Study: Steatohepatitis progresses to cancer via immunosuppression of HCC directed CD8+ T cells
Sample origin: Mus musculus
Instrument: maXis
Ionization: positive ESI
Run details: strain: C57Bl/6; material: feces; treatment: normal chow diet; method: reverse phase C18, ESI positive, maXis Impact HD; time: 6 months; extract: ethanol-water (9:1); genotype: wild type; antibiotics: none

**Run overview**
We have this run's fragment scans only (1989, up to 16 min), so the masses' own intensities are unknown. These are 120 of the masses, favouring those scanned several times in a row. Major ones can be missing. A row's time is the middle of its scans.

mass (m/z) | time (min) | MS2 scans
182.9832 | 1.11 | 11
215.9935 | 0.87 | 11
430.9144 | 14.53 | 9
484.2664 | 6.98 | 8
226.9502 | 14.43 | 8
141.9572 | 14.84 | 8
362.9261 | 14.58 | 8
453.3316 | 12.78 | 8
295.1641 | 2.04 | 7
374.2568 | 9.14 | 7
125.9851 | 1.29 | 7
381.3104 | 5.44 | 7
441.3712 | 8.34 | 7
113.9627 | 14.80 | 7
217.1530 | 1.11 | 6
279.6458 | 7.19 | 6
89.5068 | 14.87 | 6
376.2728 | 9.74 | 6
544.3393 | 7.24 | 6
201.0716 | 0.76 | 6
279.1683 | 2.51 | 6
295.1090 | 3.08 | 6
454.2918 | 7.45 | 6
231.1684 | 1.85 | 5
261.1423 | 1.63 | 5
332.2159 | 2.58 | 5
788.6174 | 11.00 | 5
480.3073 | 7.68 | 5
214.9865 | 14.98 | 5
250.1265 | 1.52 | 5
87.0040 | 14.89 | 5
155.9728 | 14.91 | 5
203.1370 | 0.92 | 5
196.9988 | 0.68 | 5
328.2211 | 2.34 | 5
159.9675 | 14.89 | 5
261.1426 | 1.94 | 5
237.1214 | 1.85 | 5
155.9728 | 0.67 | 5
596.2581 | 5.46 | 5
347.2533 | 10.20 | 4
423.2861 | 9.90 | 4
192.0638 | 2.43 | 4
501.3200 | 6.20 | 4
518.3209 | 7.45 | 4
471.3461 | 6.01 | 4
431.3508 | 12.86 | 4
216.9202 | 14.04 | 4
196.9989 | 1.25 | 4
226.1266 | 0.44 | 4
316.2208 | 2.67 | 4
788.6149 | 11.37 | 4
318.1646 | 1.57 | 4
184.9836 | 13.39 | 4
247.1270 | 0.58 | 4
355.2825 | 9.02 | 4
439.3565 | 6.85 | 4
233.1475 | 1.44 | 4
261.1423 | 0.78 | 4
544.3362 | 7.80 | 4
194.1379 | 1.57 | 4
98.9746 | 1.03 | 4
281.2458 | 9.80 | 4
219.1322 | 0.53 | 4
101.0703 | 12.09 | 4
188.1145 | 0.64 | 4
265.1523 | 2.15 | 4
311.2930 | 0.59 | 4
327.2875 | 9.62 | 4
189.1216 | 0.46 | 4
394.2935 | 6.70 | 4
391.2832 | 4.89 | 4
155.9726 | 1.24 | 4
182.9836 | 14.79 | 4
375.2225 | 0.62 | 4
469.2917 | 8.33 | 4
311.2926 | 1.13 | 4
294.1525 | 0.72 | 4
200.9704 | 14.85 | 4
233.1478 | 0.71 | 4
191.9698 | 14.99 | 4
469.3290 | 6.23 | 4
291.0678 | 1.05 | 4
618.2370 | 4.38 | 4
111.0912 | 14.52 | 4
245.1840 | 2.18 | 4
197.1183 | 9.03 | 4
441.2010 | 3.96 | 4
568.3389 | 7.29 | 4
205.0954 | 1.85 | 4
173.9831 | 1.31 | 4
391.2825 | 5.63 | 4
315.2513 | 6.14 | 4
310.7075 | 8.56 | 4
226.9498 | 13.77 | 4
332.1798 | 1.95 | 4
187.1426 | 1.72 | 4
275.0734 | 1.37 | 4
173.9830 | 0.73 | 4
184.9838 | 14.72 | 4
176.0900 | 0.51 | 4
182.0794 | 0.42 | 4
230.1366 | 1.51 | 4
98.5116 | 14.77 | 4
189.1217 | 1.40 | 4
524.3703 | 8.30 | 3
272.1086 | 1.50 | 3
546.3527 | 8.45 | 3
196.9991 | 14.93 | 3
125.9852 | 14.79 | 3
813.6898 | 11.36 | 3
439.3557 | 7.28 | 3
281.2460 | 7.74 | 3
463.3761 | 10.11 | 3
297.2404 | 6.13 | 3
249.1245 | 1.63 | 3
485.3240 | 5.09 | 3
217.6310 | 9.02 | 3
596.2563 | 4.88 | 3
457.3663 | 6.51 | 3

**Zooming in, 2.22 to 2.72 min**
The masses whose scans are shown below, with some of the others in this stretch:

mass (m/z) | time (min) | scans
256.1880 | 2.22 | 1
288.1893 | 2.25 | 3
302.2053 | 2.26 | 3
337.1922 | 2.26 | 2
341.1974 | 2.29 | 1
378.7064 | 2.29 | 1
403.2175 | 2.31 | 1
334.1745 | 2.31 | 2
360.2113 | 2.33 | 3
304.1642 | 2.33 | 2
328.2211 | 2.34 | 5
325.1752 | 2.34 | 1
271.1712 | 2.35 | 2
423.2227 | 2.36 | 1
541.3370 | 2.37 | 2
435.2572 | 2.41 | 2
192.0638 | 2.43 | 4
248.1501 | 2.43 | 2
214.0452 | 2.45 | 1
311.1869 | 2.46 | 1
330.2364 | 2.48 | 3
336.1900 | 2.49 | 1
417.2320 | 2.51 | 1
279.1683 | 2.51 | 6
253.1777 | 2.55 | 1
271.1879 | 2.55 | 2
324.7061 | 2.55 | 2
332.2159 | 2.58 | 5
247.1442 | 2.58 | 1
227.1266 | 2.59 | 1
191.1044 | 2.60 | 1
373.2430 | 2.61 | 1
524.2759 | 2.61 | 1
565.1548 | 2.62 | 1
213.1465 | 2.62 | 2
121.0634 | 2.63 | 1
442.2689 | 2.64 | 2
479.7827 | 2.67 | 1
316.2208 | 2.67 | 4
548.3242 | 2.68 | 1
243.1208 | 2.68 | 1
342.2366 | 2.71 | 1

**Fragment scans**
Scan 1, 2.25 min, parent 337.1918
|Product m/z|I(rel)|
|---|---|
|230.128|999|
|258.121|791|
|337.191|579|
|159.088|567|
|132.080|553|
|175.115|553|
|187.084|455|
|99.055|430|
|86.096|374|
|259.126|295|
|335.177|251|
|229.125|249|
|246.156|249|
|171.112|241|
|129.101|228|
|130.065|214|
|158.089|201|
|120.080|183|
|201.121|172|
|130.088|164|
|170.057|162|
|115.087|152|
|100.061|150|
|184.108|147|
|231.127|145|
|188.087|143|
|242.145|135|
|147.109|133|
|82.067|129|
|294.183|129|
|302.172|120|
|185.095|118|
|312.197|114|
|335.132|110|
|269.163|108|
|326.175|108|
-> By mass alone: 115.087 C5H11N2O+, 86.096 C5H12N+.

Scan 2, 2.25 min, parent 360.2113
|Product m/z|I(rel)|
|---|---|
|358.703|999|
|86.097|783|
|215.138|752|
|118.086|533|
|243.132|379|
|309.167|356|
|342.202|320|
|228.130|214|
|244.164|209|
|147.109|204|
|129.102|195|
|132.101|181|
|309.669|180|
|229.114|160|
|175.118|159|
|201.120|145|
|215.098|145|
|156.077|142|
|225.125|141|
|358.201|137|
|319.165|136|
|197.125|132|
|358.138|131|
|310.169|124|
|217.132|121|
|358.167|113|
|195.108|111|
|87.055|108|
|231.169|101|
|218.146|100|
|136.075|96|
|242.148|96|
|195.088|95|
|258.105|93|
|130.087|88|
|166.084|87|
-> Likely formula C16H29N3O6 ([M+H]+, ion C16H30N3O6+).
Fragment ions: 342.202 C16H28N3O5+; 258.105 C10H16N3O5+; 244.164 C11H22N3O3+; 243.132 C11H19N2O4+; 242.148 C11H20N3O3+; 231.169 C11H23N2O3+; 218.146 C9H20N3O3+; 217.132 C13H17N2O+; 215.138 C10H19N2O3+; 201.120 C9H17N2O3+; 197.125 C10H17N2O2+; 166.084 C9H12NO2+; 136.075 C8H10NO+; 132.101 C6H14NO2+; 130.087 C6H12NO2+; 129.102 C6H13N2O+; 118.086 C5H12NO2+; 87.055 C3H7N2O+; 86.097 C5H12N+

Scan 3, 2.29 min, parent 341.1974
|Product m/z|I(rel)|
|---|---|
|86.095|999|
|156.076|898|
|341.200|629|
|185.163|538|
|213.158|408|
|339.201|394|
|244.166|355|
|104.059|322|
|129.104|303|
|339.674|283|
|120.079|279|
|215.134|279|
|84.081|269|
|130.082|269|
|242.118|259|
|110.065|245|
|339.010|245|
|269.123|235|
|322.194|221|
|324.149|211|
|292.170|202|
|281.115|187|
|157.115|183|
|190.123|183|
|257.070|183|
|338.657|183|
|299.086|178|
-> By mass alone: 86.095 C5H12N+, 84.081 C5H10N+.

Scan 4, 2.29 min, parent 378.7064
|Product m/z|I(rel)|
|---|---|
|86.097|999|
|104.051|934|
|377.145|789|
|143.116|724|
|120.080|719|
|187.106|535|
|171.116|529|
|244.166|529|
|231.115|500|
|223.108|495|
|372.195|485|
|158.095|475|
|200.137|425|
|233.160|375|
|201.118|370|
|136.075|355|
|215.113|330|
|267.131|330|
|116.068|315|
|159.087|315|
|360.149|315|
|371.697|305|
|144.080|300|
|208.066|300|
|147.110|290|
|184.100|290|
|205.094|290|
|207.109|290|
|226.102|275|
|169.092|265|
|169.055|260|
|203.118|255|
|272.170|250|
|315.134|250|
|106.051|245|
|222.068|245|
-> By mass alone: 147.110 C6H15N2O2+, 116.068 C5H10NO2+, 86.097 C5H12N+.

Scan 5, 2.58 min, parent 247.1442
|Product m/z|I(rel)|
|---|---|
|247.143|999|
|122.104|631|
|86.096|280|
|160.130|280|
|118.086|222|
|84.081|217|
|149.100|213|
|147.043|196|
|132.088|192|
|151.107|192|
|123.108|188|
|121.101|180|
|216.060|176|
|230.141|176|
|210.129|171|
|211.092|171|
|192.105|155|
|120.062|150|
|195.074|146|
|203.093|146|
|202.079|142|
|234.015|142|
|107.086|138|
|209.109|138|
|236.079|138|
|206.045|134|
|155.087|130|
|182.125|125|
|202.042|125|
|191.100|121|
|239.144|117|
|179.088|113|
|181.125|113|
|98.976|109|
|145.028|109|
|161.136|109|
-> By mass alone: 121.101 C9H13+, 118.086 C5H12NO2+, 107.086 C8H11+, 86.096 C5H12N+, 84.081 C5H10N+.

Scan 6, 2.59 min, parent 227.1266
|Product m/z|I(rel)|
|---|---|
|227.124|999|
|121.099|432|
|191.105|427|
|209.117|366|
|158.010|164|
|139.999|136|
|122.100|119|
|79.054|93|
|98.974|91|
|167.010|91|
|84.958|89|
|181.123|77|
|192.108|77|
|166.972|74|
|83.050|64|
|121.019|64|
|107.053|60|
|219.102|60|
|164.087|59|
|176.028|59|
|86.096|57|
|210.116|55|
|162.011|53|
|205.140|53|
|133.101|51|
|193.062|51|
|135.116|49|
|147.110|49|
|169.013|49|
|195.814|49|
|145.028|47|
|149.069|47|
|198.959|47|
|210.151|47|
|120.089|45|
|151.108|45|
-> Mass differences fit H2O to 209.117, 2 H2O to 191.105. By mass alone: 147.110 C6H15N2O2+, 86.096 C5H12N+, 83.050 C5H7O+.

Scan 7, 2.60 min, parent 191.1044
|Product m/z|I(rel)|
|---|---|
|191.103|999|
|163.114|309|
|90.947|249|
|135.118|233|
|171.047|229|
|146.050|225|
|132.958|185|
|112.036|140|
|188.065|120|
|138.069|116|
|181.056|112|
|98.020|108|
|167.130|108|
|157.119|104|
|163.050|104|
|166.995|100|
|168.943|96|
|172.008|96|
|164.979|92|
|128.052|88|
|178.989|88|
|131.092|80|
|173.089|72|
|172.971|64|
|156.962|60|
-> Ion formula C12H15O2+; adduct and structure open. A better scan would help confirm this. Much of the strong signal is not assigned to this ion.

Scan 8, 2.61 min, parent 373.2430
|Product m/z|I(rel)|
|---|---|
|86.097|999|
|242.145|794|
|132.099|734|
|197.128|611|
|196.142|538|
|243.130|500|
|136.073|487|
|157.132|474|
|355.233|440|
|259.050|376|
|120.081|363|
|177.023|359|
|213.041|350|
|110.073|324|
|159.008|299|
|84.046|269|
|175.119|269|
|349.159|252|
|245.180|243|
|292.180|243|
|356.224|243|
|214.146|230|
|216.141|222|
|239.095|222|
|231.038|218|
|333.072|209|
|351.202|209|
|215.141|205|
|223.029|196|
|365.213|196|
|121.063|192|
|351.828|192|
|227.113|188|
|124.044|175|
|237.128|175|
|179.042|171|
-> Mass differences fit H2O to 355.233. By mass alone: 86.097 C5H12N+.

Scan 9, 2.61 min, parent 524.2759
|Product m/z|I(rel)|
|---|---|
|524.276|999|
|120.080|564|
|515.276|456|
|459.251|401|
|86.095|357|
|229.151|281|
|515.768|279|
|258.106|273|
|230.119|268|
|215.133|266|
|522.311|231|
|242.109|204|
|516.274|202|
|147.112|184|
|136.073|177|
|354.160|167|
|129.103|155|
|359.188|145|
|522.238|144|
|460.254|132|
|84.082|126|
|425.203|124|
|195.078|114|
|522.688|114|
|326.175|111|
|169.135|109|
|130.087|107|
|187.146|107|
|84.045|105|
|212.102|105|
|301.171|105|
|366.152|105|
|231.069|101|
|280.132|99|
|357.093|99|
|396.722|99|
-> By mass alone: 86.095 C5H12N+, 84.045 C4H6NO+.

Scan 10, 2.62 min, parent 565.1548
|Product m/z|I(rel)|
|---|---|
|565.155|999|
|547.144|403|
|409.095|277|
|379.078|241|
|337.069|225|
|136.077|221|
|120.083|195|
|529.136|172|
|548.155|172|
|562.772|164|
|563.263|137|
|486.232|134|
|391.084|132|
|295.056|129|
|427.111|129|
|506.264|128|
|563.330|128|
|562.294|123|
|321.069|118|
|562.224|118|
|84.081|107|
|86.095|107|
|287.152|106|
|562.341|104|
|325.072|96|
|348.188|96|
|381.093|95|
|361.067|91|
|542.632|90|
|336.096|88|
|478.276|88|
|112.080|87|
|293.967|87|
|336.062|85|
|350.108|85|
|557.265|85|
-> Mass differences fit H2O to 547.144, 2 H2O to 529.136. By mass alone: 86.095 C5H12N+, 84.081 C5H10N+.

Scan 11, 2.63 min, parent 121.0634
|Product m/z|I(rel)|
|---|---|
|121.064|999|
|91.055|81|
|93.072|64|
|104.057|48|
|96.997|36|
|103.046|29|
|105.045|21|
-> Ion formula C8H9O+; adduct and structure open. A better scan would help confirm this.

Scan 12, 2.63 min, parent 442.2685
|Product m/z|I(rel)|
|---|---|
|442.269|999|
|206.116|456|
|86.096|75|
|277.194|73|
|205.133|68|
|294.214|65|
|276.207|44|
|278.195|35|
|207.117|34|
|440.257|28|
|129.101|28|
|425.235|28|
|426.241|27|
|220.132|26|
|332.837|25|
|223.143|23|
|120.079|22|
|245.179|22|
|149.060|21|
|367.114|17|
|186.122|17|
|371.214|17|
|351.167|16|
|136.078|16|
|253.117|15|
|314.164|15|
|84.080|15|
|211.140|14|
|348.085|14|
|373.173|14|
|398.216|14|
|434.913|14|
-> Likely formula C25H35N3O4 ([M+H]+, ion C25H36N3O4+). Likely class: Phenols.
Ranked candidates for C25H35N3O4 [M+H]+: NCCCCN(CCCNC(=O)CCc1ccc(O)cc1)C(=O)CCc1ccc(O)cc1 (in silico): 0.11; O=C(CCc1ccc(O)cc1)NCCCCNCCCNC(=O)CCc1ccc(O)cc1 (in silico): 0.05; something else: 0.84
Fragment ions: 442.269 C25H36N3O4+ (precursor); 425.235 C25H33N2O4+; 294.214 C16H28N3O2+; 277.194 C21H25+; 276.207 C16H26N3O+; 223.143 C12H19N2O2+; 220.132 C13H18NO2+; 206.116 C12H16NO2+; 205.133 C12H17N2O+; 149.060 C9H9O2+; 129.101 C6H13N2O+; 120.079 C8H10N+; 86.096 C5H12N+

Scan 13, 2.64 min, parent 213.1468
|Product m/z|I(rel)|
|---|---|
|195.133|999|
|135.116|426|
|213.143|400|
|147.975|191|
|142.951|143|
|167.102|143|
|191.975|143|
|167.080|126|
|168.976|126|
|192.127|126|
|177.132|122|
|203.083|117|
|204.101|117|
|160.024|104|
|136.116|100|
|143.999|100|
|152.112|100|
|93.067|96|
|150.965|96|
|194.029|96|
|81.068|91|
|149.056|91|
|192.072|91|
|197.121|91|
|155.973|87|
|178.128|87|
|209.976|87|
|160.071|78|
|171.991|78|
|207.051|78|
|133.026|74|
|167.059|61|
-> Ion formula probably C12H21O3+.

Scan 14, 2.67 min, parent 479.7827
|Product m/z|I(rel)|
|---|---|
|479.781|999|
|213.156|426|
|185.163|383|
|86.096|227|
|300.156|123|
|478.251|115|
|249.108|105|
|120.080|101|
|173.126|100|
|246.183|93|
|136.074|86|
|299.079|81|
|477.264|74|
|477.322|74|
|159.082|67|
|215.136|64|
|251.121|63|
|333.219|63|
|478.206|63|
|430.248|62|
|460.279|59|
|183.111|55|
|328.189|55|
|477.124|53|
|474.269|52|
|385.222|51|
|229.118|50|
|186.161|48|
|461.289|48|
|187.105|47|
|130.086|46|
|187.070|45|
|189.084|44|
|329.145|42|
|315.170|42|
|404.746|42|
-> By mass alone: 120.080 C8H10N+, 86.096 C5H12N+.

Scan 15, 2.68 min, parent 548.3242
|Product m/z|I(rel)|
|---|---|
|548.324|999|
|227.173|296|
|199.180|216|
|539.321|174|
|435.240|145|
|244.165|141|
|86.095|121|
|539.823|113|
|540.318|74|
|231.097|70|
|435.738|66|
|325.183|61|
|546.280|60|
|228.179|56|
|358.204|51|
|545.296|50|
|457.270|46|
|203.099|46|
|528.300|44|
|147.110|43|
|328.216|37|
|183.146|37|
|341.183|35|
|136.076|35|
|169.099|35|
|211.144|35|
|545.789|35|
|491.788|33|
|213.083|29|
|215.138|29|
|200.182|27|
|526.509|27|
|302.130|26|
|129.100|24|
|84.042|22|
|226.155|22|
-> By mass alone: 147.110 C6H15N2O2+, 86.095 C5H12N+.

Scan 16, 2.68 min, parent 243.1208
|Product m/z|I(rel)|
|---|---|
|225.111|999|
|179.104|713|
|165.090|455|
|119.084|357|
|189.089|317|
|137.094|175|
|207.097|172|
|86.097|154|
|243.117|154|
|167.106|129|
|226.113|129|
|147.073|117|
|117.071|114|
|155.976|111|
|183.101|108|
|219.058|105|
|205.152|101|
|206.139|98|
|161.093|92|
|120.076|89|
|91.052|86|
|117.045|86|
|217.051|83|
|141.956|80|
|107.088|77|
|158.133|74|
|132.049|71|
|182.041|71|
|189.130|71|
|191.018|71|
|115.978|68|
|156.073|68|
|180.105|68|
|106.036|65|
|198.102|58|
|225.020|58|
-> Mass differences fit H2O to 225.111, 3 H2O to 189.089, C2H4O2 to 183.101, CH2O2 + H2O to 179.104. By mass alone: 86.097 C5H12N+. Formula candidates: C13H15N4O+ 0.11.

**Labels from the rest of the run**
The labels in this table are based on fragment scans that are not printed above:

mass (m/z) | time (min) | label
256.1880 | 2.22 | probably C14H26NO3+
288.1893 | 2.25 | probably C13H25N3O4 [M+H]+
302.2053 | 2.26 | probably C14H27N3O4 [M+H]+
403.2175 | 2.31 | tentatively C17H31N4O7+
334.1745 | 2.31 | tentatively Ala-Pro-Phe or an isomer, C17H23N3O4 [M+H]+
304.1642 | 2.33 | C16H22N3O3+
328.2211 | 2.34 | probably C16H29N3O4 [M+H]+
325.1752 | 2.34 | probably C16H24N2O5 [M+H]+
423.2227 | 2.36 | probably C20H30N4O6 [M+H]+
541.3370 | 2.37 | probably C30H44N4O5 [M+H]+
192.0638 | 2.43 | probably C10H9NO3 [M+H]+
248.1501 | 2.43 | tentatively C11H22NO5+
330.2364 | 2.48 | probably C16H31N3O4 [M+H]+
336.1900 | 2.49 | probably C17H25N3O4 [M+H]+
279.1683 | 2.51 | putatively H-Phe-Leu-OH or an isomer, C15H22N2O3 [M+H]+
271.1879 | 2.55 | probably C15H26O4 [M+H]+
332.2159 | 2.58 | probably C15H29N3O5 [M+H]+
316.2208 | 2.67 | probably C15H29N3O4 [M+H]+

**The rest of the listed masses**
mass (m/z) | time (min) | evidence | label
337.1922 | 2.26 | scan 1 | no label
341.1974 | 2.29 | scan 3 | no label
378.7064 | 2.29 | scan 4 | no label
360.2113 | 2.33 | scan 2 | probably C16H29N3O6 [M+H]+
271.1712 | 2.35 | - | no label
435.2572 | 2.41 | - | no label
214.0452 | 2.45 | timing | probably [M+Na]+ of the molecule that gives 192.0638 (C10H9NO3)
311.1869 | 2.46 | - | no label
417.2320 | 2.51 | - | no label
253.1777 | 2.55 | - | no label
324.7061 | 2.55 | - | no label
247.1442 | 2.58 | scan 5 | no label
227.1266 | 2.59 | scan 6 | no label
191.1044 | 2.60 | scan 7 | probably C12H15O2+ (the spectrum may be mixed)
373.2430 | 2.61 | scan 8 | no label
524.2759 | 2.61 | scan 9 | no label
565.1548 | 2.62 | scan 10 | no label
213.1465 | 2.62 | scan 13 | tentatively C12H21O3+
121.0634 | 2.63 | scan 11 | probably C8H9O+
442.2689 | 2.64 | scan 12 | probably C25H35N3O4 [M+H]+
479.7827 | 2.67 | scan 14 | no label
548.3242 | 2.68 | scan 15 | no label
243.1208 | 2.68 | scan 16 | no label
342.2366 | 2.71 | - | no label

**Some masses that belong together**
- At 2.43 min, 2 masses probably come from one molecule, C10H9NO3: 192.0638 [M+H]+ and 214.0452 [M+Na]+.